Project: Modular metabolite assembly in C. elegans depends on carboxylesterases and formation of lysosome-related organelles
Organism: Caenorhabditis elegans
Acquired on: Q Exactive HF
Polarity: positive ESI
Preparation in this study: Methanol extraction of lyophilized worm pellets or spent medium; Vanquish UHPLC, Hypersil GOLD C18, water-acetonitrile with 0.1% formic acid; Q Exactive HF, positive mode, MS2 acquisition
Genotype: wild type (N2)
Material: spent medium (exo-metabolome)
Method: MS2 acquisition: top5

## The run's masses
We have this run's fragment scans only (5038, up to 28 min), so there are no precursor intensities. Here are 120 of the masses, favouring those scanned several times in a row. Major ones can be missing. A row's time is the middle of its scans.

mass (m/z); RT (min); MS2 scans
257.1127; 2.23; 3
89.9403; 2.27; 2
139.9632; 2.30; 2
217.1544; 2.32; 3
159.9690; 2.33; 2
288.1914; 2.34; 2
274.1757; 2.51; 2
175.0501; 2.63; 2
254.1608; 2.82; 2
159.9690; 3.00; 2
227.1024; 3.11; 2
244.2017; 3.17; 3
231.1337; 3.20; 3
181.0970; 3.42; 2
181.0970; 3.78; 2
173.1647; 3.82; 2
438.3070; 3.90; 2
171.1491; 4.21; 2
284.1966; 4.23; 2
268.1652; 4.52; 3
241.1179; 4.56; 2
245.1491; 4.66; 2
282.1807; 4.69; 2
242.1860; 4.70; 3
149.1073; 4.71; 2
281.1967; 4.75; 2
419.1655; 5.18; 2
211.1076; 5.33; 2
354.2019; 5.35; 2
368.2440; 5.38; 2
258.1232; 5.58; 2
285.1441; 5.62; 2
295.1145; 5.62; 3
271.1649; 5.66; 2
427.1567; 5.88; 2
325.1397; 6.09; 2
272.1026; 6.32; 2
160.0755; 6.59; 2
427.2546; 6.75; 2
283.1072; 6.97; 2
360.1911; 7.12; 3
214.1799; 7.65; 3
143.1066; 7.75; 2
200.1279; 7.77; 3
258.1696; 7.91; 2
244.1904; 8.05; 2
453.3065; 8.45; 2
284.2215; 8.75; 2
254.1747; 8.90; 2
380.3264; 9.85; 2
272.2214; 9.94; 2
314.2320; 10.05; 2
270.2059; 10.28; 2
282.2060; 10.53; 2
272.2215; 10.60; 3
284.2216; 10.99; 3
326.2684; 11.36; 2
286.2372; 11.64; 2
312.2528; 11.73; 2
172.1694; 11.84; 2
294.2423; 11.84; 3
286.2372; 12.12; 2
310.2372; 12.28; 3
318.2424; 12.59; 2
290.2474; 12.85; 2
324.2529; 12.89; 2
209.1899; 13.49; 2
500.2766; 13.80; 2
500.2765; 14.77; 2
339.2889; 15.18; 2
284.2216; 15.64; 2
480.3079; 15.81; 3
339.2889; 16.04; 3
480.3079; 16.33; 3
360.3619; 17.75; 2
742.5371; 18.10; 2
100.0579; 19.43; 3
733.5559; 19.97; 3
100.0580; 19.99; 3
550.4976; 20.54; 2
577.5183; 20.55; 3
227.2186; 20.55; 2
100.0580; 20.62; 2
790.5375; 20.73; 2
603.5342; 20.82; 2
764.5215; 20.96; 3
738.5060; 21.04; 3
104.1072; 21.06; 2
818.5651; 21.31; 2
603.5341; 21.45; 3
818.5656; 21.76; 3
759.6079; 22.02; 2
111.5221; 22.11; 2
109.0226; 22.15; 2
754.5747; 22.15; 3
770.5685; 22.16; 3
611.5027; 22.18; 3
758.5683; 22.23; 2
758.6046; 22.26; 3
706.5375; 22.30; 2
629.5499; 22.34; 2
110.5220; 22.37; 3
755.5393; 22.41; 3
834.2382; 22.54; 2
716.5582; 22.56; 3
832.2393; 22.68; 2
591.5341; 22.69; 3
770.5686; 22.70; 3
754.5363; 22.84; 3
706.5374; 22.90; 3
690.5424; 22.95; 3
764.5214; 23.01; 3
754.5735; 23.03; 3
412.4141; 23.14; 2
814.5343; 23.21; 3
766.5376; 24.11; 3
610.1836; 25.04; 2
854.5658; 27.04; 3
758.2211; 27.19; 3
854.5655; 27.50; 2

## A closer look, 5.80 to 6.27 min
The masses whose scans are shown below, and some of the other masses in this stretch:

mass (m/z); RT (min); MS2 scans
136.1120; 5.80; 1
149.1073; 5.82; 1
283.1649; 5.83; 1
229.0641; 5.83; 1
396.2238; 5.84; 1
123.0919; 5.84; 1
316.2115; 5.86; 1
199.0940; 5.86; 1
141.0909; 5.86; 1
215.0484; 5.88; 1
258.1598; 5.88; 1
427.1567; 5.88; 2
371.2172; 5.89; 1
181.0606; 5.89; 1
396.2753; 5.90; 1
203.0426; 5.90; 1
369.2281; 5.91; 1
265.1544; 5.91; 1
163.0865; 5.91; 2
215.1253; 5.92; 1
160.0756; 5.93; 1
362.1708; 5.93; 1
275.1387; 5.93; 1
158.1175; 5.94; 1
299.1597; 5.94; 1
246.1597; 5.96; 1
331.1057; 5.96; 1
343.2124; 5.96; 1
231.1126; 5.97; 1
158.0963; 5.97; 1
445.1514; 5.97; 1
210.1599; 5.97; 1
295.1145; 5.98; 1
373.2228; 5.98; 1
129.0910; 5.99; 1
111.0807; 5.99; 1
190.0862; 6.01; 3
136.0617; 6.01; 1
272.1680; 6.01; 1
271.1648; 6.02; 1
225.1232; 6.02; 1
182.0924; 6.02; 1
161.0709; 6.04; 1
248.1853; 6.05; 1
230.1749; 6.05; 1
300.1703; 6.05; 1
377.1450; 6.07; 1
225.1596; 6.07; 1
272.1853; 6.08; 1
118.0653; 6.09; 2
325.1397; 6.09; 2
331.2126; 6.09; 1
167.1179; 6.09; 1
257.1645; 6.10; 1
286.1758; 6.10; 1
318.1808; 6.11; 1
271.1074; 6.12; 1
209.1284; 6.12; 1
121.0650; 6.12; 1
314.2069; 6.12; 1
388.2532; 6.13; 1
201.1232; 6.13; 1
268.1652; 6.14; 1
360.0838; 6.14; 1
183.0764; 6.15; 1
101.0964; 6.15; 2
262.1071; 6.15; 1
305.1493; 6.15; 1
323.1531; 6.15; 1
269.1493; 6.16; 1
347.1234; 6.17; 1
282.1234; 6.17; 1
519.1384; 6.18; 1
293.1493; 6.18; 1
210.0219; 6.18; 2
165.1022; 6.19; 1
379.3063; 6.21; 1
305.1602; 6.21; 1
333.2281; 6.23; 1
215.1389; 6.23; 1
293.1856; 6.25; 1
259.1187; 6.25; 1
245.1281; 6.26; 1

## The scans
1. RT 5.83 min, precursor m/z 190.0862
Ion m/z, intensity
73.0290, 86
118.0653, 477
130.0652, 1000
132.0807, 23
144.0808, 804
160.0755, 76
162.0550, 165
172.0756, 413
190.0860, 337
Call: Level 3: related to the [M+H]+ ion of Indolelactic acid, O=C(O)C(O)Cc1c[nH]c2ccccc12, with -O (-15.9949 Da). 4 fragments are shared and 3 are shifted. That gives C11H11NO2 ([M+H]+). Treat the relationship as a lead only.
Fragment ions: 118.0653 C8H8N+ (C3H4O2 lost); 130.0652 C9H8N+ (C2H4O2 lost); 132.0807 C9H10N+ (C2H2O2 lost); 144.0808 C10H10N+ (CH2O2 lost); 160.0755 C10H10NO+ (CH2O lost); 172.0756 C11H10NO+ (H2O lost); 190.0860 C11H12NO2+ (precursor)

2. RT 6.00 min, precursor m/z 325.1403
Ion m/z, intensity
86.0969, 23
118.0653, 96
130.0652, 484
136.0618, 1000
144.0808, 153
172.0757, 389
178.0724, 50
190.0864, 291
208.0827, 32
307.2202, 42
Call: Ranked ion formulas (unconfirmed): C16H17N6O2+ 0.49. By mass alone: 144.0808 C10H10N+, 136.0618 C5H6N5+, 130.0652 C9H8N+, 118.0653 C8H8N+. Possible markers: 136.0618 (protonated adenine), 130.0652 (indole methylene).

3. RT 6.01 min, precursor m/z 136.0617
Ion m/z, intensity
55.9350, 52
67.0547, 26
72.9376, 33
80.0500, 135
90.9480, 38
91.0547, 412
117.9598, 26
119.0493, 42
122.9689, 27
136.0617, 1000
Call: Composition C5H6N5+; not identified further.

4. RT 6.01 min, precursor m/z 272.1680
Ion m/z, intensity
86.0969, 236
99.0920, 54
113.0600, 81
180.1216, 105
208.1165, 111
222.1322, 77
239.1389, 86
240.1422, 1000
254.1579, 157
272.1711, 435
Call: Likely formula C14H25NO2S ([M+H]+, ion C14H26NO2S+).
Fragment ions: 86.0969 C5H12N+; 113.0600 C6H9O2+; 208.1165 C12H18NS+; 222.1322 C13H20NS+; 240.1422 C13H22NOS+ (CH4O lost); 254.1579 C14H24NOS+ (H2O lost); 272.1711 C14H26NO2S+ (precursor)

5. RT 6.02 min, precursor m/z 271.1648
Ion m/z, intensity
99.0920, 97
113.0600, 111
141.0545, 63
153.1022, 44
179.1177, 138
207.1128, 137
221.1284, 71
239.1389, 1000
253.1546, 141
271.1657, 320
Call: Likely formula C13H22N2O4 ([M+H]+, ion C13H23N2O4+).
Fragment ions: 99.0920 C5H11N2+; 113.0600 C6H9O2+; 141.0545 C7H9O3+; 153.1022 C8H13N2O+; 179.1177 C10H15N2O+ (C3H8O3 lost); 207.1128 C11H15N2O2+; 221.1284 C12H17N2O2+; 239.1389 C12H19N2O3+ (CH4O lost); 253.1546 C13H21N2O3+ (H2O lost); 271.1657 C13H23N2O4+ (precursor)

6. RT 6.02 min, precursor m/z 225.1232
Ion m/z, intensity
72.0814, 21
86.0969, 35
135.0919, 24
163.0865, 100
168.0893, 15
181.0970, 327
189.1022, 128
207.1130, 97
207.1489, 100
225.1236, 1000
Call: Likely formula C11H16N2O3 ([M+H]+, ion C11H17N2O3+).
Fragment ions: 72.0814 C4H10N+; 86.0969 C5H12N+; 135.0919 C8H11N2+ (C3H6O3 lost); 163.0865 C9H11N2O+ (C2H6O2 lost); 181.0970 C9H13N2O2+ (C2H4O lost); 189.1022 C11H13N2O+ (2 H2O lost); 207.1130 C11H15N2O2+ (H2O lost); 225.1236 C11H17N2O3+ (precursor)

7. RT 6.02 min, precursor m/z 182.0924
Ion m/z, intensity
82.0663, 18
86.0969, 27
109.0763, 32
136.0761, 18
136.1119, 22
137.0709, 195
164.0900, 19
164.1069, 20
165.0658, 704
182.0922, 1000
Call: Composition C8H12N3O2+; not identified further.
Fragment ions: 109.0763 C6H9N2+ (C2H3NO2 lost); 137.0709 C7H9N2O+ (CH3NO lost); 165.0658 C8H9N2O2+ (NH3 lost); 182.0922 C8H12N3O2+ (precursor)

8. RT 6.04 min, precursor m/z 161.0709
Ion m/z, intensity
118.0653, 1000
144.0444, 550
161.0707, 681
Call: Likely formula C9H8N2O ([M+H]+, ion C9H9N2O+). Class: Indoles and derivatives.
Ranked candidates for C9H8N2O [M+H]+: 1H-indole-3-carboxamide, NC(=O)c1c[nH]c2ccccc12, p=19%; other, p=81%
Fragment ions: 118.0653 C8H8N+ (HNCO lost); 144.0444 C9H6NO+ (NH3 lost); 161.0707 C9H9N2O+ (precursor)

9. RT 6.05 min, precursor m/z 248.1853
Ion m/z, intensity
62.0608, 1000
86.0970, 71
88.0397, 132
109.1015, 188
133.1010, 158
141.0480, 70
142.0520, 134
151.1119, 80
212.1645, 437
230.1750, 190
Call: Composition C12H26NO4+; not identified further. Class: Organonitrogen compounds.
Fragment ions: 62.0608 C2H8NO+; 86.0970 C5H12N+; 88.0397 C3H6NO2+; 109.1015 C8H13+; 133.1010 C10H13+; 151.1119 C10H15O+; 212.1645 C12H22NO2+ (2 H2O lost); 230.1750 C12H24NO3+ (H2O lost)

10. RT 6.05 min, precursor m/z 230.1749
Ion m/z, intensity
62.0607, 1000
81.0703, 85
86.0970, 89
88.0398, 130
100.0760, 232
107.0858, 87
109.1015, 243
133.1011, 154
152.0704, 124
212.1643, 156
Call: Composition C12H24NO3+; not identified further.
Fragment ions: 62.0607 C2H8NO+; 81.0703 C6H9+; 86.0970 C5H12N+; 88.0398 C3H6NO2+; 100.0760 C5H10NO+; 107.0858 C8H11+; 109.1015 C8H13+; 133.1011 C10H13+; 212.1643 C12H22NO2+ (H2O lost)

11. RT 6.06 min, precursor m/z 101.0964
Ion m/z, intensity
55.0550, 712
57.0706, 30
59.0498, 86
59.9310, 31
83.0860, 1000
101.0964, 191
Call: Likely formula C6H12O ([M+H]+, ion C6H13O+).
Fragment ions: 55.0550 C4H7+ (C2H6O lost); 59.0498 C3H7O+ (C3H6 lost); 83.0860 C6H11+ (H2O lost); 101.0964 C6H13O+ (precursor)

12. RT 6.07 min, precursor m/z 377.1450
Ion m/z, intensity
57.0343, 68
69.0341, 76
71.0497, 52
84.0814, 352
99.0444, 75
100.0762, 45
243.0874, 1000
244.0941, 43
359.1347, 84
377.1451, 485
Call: [M+H]+ of C17H20N4O6. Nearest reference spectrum Riboflavin, [nH]1c(=O)nc2n(CC(O)C(O)C(O)CO)c3cc(C)c(C)cc3nc-2c1=O; the fit is partial, so an isomer is as likely. Compound class: Organoheterocyclic compounds / Pteridines and derivatives.
Fragment ions: 57.0343 C3H5O+; 69.0341 C4H5O+; 71.0497 C4H7O+; 99.0444 C5H7O2+; 244.0941 C9H14N3O5+; 377.1451 C17H21N4O6+ (precursor)

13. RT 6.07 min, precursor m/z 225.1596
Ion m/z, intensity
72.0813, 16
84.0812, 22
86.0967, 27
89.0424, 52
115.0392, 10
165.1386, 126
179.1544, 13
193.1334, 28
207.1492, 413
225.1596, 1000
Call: Likely formula C12H20N2O2 ([M+H]+, ion C12H21N2O2+).
Fragment ions: 84.0812 C5H10N+; 86.0967 C5H12N+; 165.1386 C10H17N2+ (C2H4O2 lost); 193.1334 C11H17N2O+ (CH4O lost); 207.1492 C12H19N2O+ (H2O lost); 225.1596 C12H21N2O2+ (precursor)

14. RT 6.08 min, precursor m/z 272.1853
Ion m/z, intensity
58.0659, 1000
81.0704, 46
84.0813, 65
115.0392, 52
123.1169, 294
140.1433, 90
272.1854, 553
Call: Likely formula C14H25NO4 ([M+H]+, ion C14H26NO4+). Class: Fatty Acyls.
Ranked candidates for C14H25NO4 [M+H]+: COC(=O)CCC(=O)OC1CC(C)(C)NC(C)(C)C1, p=25%; CC1(C)CC(OC(=O)CCCC(=O)O)CC(C)(C)N1, p=23%; CC(CC(=O)OC1CC(C)(C)NC(C)(C)C1)C(=O)O, p=4%; other, p=48%
Fragment ions: 58.0659 C3H8N+; 81.0704 C6H9+; 84.0813 C5H10N+; 115.0392 C5H7O3+; 123.1169 C9H15+; 140.1433 C9H18N+; 272.1854 C14H26NO4+ (precursor)

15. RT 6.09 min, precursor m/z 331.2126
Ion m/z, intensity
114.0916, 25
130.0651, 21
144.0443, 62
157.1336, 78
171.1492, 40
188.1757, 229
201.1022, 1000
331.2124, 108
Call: Ion formula probably C18H27N4O2+.
Ranked candidates for C18H26N4O2 [M+H]+: Adb-butinaca, CCCCn1nc(C(=O)NC(C(N)=O)C(C)(C)C)c2ccccc21, p=20%; other, p=80%
Fragment ions: 144.0443 C9H6NO+; 157.1336 C8H17N2O+; 171.1492 C9H19N2O+; 188.1757 C9H22N3O+; 201.1022 C12H13N2O+; 331.2124 C18H27N4O2+ (precursor)

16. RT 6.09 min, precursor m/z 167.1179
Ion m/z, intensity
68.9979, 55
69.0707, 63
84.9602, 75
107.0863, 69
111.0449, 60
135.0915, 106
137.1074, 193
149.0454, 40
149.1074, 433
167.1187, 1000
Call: Likely formula C9H14N2O ([M+H]+, ion C9H15N2O+).
Fragment ions: 69.0707 C5H9+ (C4H6N2O lost); 107.0863 C8H11+ (CH4N2O lost); 135.0915 C8H11N2+ (CH4O lost); 137.1074 C8H13N2+ (CH2O lost); 149.1074 C9H13N2+ (H2O lost); 167.1187 C9H15N2O+ (precursor)

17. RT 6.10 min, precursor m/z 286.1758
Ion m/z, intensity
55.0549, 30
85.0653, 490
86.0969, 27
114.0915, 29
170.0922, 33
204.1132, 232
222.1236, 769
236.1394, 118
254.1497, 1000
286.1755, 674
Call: Ion formula probably C13H24N3O4+. This ion alone may not settle the call.
Fragment ions: 85.0653 C5H9O+; 204.1132 C11H14N3O+; 222.1236 C11H16N3O2+; 236.1394 C12H18N3O2+; 254.1497 C12H20N3O3+ (CH4O lost); 286.1755 C13H24N3O4+ (precursor)

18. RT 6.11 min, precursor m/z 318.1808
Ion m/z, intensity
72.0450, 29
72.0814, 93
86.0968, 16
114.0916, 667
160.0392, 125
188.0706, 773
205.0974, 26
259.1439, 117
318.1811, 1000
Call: Likely formula C17H23N3O3 ([M+H]+, ion C17H24N3O3+). Class: Isoindoles and derivatives.
Ranked candidates for C17H23N3O3 [M+H]+: CC(=O)NCCCCNCCCN1C(=O)c2ccccc2C1=O (in silico), p=19%; other, p=81%
Fragment ions: 72.0814 C4H10N+; 114.0916 C6H12NO+; 160.0392 C9H6NO2+; 188.0706 C11H10NO2+; 259.1439 C15H19N2O2+ (C2H5NO lost); 318.1811 C17H24N3O3+ (precursor)

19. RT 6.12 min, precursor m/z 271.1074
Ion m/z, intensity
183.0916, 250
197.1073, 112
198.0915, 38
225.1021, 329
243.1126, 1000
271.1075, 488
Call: Likely formula C15H14N2O3 ([M+H]+, ion C15H15N2O3+).
Fragment ions: 183.0916 C12H11N2+ (C3H4O3 lost); 197.1073 C13H13N2+ (C2H2O3 lost); 225.1021 C14H13N2O+ (CH2O2 lost); 243.1126 C14H15N2O2+ (CO lost); 271.1075 C15H15N2O3+ (precursor)

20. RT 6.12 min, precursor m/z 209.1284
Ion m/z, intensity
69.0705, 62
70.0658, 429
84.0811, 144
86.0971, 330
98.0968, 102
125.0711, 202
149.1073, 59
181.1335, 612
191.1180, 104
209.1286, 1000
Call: Composition C11H17N2O2+; not identified further. Class: Carboxylic acids and derivatives.
Fragment ions: 69.0705 C5H9+; 70.0658 C4H8N+; 84.0811 C5H10N+; 86.0971 C5H12N+; 98.0968 C6H12N+; 125.0711 C6H9N2O+ (C5H8O lost); 149.1073 C9H13N2+ (C2H4O2 lost); 181.1335 C10H17N2O+ (CO lost); 191.1180 C11H15N2O+ (H2O lost); 209.1286 C11H17N2O2+ (precursor)

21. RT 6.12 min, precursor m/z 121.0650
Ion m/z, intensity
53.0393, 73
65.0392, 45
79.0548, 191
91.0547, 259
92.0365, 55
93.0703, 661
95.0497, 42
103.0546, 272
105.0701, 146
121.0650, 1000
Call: Composition C8H9O+; not identified further. Class: Benzene and substituted derivatives.
Fragment ions: 53.0393 C4H5+ (C4H4O lost); 65.0392 C5H5+ (C3H4O lost); 79.0548 C6H7+ (C2H2O lost); 91.0547 C7H7+ (CH2O lost); 93.0703 C7H9+ (CO lost); 95.0497 C6H7O+ (C2H2 lost); 103.0546 C8H7+ (H2O lost); 121.0650 C8H9O+ (precursor)

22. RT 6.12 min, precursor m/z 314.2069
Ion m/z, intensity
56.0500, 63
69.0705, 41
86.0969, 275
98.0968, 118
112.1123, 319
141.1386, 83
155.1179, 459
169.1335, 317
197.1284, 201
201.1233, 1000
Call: Composition C15H28N3O4+; not identified further. Class: Carboxylic acids and derivatives.
Fragment ions: 56.0500 C3H6N+; 69.0705 C5H9+; 86.0969 C5H12N+; 98.0968 C6H12N+; 112.1123 C7H14N+; 141.1386 C8H17N2+; 155.1179 C8H15N2O+; 169.1335 C9H17N2O+; 197.1284 C10H17N2O2+; 201.1233 C9H17N2O3+

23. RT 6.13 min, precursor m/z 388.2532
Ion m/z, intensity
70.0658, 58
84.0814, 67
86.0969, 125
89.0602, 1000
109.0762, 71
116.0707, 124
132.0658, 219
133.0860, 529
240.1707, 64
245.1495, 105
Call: Composition C16H38NO9+; not identified further. Class: Organooxygen compounds.
Fragment ions: 89.0602 C4H9O2+; 133.0860 C6H13O3+

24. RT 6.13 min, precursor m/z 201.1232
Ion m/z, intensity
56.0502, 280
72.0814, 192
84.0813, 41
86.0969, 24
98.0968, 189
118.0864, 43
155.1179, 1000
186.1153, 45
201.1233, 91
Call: Composition C9H17N2O3+; not identified further. Class: Carboxylic acids and derivatives.
Fragment ions: 56.0502 C3H6N+; 72.0814 C4H10N+; 84.0813 C5H10N+; 98.0968 C6H12N+; 118.0864 C5H12NO2+ (C4H5NO lost); 155.1179 C8H15N2O+ (CH2O2 lost); 201.1233 C9H17N2O3+ (precursor)

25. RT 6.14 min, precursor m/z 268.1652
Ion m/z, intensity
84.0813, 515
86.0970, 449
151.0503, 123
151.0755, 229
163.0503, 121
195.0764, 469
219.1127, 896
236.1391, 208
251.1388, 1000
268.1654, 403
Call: Composition C13H22N3O3+; not identified further.
Fragment ions: 84.0813 C5H10N+; 86.0970 C5H12N+; 151.0503 C7H7N2O2+; 151.0755 C9H11O2+; 195.0764 C9H11N2O3+ (C4H11N lost); 219.1127 C12H15N2O2+; 236.1391 C12H18N3O2+ (CH4O lost); 268.1654 C13H22N3O3+ (precursor)

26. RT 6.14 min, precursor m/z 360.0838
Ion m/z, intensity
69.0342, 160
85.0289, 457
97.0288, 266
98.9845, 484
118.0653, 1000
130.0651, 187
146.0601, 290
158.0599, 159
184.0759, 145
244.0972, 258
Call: Tentatively iglu#2, O=P(O)(O)OC1C(O)C(CO)OC(n2ccc3ccccc32)C1O or a related isomer (C14H18NO8P, [M+H]+).
Ranked candidates for C14H18NO8P [M+H]+: iglu#2, O=P(O)(O)OC1C(O)C(CO)OC(n2ccc3ccccc32)C1O, p=29%; O=P(O)(O)OCC1OC(n2ccc3ccccc32)C(O)C(O)C1O (in silico), p=3%; other, p=68%
Fragment ions: 69.0342 C4H5O+; 85.0289 C4H5O2+; 97.0288 C5H5O2+; 98.9845 H4O4P+; 118.0653 C8H8N+; 130.0651 C9H8N+; 146.0601 C9H8NO+; 158.0599 C10H8NO+; 184.0759 C12H10NO+

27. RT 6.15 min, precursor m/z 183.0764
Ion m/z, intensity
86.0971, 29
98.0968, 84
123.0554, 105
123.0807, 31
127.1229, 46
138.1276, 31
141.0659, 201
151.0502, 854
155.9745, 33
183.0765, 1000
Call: Likely formula C8H10N2O3 ([M+H]+, ion C8H11N2O3+).
Fragment ions: 123.0554 C6H7N2O+ (C2H4O2 lost); 141.0659 C6H9N2O2+ (C2H2O lost); 151.0502 C7H7N2O2+ (CH4O lost); 183.0765 C8H11N2O3+ (precursor)

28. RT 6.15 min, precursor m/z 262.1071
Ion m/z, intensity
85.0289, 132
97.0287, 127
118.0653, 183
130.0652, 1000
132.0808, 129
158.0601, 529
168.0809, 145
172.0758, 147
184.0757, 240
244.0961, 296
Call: Composition C14H16NO4+; not identified further.
Fragment ions: 85.0289 C4H5O2+; 97.0287 C5H5O2+; 118.0653 C8H8N+; 130.0652 C9H8N+; 132.0808 C9H10N+; 158.0601 C10H8NO+; 168.0809 C12H10N+ (C2H6O4 lost); 172.0758 C11H10NO+ (C3H6O3 lost); 184.0757 C12H10NO+ (C2H6O3 lost)

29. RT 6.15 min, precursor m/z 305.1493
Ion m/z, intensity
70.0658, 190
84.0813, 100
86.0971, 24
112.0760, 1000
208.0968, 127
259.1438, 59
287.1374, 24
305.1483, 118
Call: Ion formula probably C16H21N2O4+. The call may need more than this one scan.
Fragment ions: 70.0658 C4H8N+; 84.0813 C5H10N+; 112.0760 C6H10NO+; 208.0968 C11H14NO3+ (C5H7NO lost); 305.1483 C16H21N2O4+ (precursor)

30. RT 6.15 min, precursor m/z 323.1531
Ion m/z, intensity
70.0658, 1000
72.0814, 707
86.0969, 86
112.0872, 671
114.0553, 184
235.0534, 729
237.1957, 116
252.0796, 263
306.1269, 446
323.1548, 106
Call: Ion formula probably C15H23N4O2S+.
Fragment ions: 70.0658 C4H8N+; 72.0814 C4H10N+; 86.0969 C5H12N+; 112.0872 C5H10N3+; 114.0553 C5H8NO2+; 235.0534 C11H11N2O2S+ (C4H12N2 lost); 323.1548 C15H23N4O2S+ (precursor)

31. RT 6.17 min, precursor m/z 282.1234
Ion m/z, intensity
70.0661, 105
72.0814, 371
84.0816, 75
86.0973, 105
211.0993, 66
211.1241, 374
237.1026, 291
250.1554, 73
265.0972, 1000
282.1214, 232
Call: Likely formula C16H15N3O2 ([M+H]+, ion C16H16N3O2+).
Fragment ions: 70.0661 C4H8N+; 72.0814 C4H10N+; 84.0816 C5H10N+; 211.1241 C14H15N2+ (C2HNO2 lost); 237.1026 C15H13N2O+ (CH3NO lost); 265.0972 C16H13N2O2+ (NH3 lost); 282.1214 C16H16N3O2+ (precursor)

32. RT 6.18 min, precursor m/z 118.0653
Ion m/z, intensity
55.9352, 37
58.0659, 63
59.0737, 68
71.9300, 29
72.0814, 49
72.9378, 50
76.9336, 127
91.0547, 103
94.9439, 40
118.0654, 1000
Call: Composition C8H8N+; not identified further.

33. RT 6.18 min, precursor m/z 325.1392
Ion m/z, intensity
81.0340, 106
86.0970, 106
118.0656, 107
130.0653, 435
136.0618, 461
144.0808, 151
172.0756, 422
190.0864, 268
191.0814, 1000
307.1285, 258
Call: Likely Quinoxalinedione + 2Methyl +, Cc1cc2[nH]c(=O)c(=O)n(CC(O)C(O)C(O)CO)c2cc1C (C15H20N2O6, [M+H]+).
Ranked candidates for C15H20N2O6 [M+H]+: Quinoxalinedione + 2Methyl +, Cc1cc2[nH]c(=O)c(=O)n(CC(O)C(O)C(O)CO)c2cc1C, p=76%; CC1NC(=O)c2ccccc2N(CC(O)C(O)C(O)CO)C1=O, p=5%; other, p=19%
Fragment ions: 81.0340 C5H5O+; 86.0970 C5H12N+; 118.0656 C8H8N+; 130.0653 C9H8N+; 136.0618 C4H10NO4+; 144.0808 C10H10N+; 172.0756 C11H10NO+; 190.0864 C11H12NO2+; 191.0814 C10H11N2O2+

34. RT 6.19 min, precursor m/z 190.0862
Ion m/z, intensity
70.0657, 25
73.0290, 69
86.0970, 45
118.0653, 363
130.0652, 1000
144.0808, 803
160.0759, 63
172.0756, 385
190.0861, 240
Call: Composition C11H12NO2+; not identified further. Class: Indoles and derivatives.
Fragment ions: 73.0290 C3H5O2+; 118.0653 C8H8N+ (C3H4O2 lost); 130.0652 C9H8N+ (C2H4O2 lost); 144.0808 C10H10N+ (CH2O2 lost); 160.0759 C10H10NO+ (CH2O lost); 172.0756 C11H10NO+ (H2O lost); 190.0861 C11H12NO2+ (precursor)

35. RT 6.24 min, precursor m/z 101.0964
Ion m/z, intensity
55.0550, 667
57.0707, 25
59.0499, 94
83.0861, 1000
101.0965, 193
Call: Likely formula C6H12O ([M+H]+, ion C6H13O+).
Fragment ions: 55.0550 C4H7+ (C2H6O lost); 59.0499 C3H7O+ (C3H6 lost); 83.0861 C6H11+ (H2O lost); 101.0965 C6H13O+ (precursor)

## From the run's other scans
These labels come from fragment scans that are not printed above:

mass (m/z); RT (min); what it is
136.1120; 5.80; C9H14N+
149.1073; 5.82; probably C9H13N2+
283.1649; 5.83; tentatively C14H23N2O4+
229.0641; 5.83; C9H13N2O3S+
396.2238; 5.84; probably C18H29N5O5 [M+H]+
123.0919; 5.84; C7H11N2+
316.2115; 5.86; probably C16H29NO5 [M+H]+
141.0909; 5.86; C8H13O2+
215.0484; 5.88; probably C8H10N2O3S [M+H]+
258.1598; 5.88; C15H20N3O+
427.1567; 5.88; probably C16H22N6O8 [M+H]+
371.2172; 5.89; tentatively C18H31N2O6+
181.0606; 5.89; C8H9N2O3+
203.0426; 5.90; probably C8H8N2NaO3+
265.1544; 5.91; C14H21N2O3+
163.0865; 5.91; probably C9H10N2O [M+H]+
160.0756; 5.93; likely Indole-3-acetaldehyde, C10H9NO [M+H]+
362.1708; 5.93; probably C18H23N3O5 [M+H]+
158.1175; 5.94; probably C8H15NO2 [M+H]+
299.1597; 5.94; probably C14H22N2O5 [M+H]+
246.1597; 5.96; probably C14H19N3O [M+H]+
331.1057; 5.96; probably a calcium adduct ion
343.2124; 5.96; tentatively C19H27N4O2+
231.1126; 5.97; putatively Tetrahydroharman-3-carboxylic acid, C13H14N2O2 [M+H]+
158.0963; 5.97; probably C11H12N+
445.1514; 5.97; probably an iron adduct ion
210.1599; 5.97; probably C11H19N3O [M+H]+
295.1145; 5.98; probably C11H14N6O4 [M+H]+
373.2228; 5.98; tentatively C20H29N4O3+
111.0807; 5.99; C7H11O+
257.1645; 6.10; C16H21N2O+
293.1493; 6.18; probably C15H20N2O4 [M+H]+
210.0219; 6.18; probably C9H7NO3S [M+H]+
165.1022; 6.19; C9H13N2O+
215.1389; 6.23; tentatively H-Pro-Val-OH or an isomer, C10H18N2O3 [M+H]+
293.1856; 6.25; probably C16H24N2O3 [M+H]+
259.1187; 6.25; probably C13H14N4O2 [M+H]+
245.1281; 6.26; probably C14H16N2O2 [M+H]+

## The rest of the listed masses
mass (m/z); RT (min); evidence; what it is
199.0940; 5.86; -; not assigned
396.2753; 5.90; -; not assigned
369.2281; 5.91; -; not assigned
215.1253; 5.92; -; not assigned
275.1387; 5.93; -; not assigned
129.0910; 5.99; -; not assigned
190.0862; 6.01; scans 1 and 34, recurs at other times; probably C11H11NO2 [M+H]+ (perhaps background, or a peak's tail)
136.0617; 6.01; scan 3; probably C5H6N5+
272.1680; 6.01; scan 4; probably C14H25NO2S [M+H]+
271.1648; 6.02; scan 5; probably C13H22N2O4 [M+H]+
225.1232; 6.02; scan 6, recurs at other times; probably C11H16N2O3 [M+H]+ (perhaps background, or a peak's tail)
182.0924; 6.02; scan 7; C8H12N3O2+
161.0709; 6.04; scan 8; probably C9H8N2O [M+H]+
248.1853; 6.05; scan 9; C12H26NO4+
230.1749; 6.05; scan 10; C12H24NO3+
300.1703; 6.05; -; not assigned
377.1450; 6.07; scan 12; tentatively Riboflavin or an isomer, C17H20N4O6 [M+H]+
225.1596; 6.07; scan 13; probably C12H20N2O2 [M+H]+
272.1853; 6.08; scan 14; probably C14H25NO4 [M+H]+
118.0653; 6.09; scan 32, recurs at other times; probably C8H8N+ (perhaps background, or a peak's tail)
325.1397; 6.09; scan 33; likely Quinoxalinedione + 2Methyl +, C15H20N2O6 [M+H]+
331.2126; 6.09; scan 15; tentatively C18H27N4O2+
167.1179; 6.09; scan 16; probably C9H14N2O [M+H]+
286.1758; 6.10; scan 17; tentatively C13H24N3O4+
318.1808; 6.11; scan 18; probably C17H23N3O3 [M+H]+
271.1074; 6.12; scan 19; probably C15H14N2O3 [M+H]+
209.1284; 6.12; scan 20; C11H17N2O2+
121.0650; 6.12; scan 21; C8H9O+
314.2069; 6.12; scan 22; C15H28N3O4+
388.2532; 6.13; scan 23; C16H38NO9+
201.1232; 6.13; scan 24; C9H17N2O3+
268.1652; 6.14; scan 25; C13H22N3O3+
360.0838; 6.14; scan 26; tentatively iglu#2 or an isomer, C14H18NO8P [M+H]+
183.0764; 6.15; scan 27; probably C8H10N2O3 [M+H]+
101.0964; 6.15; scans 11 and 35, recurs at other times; probably C6H12O [M+H]+ (perhaps background, or a peak's tail)
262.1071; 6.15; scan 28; C14H16NO4+
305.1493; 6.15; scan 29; tentatively C16H21N2O4+
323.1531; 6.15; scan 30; tentatively C15H23N4O2S+
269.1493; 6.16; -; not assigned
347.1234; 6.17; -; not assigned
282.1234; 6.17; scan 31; probably C16H15N3O2 [M+H]+
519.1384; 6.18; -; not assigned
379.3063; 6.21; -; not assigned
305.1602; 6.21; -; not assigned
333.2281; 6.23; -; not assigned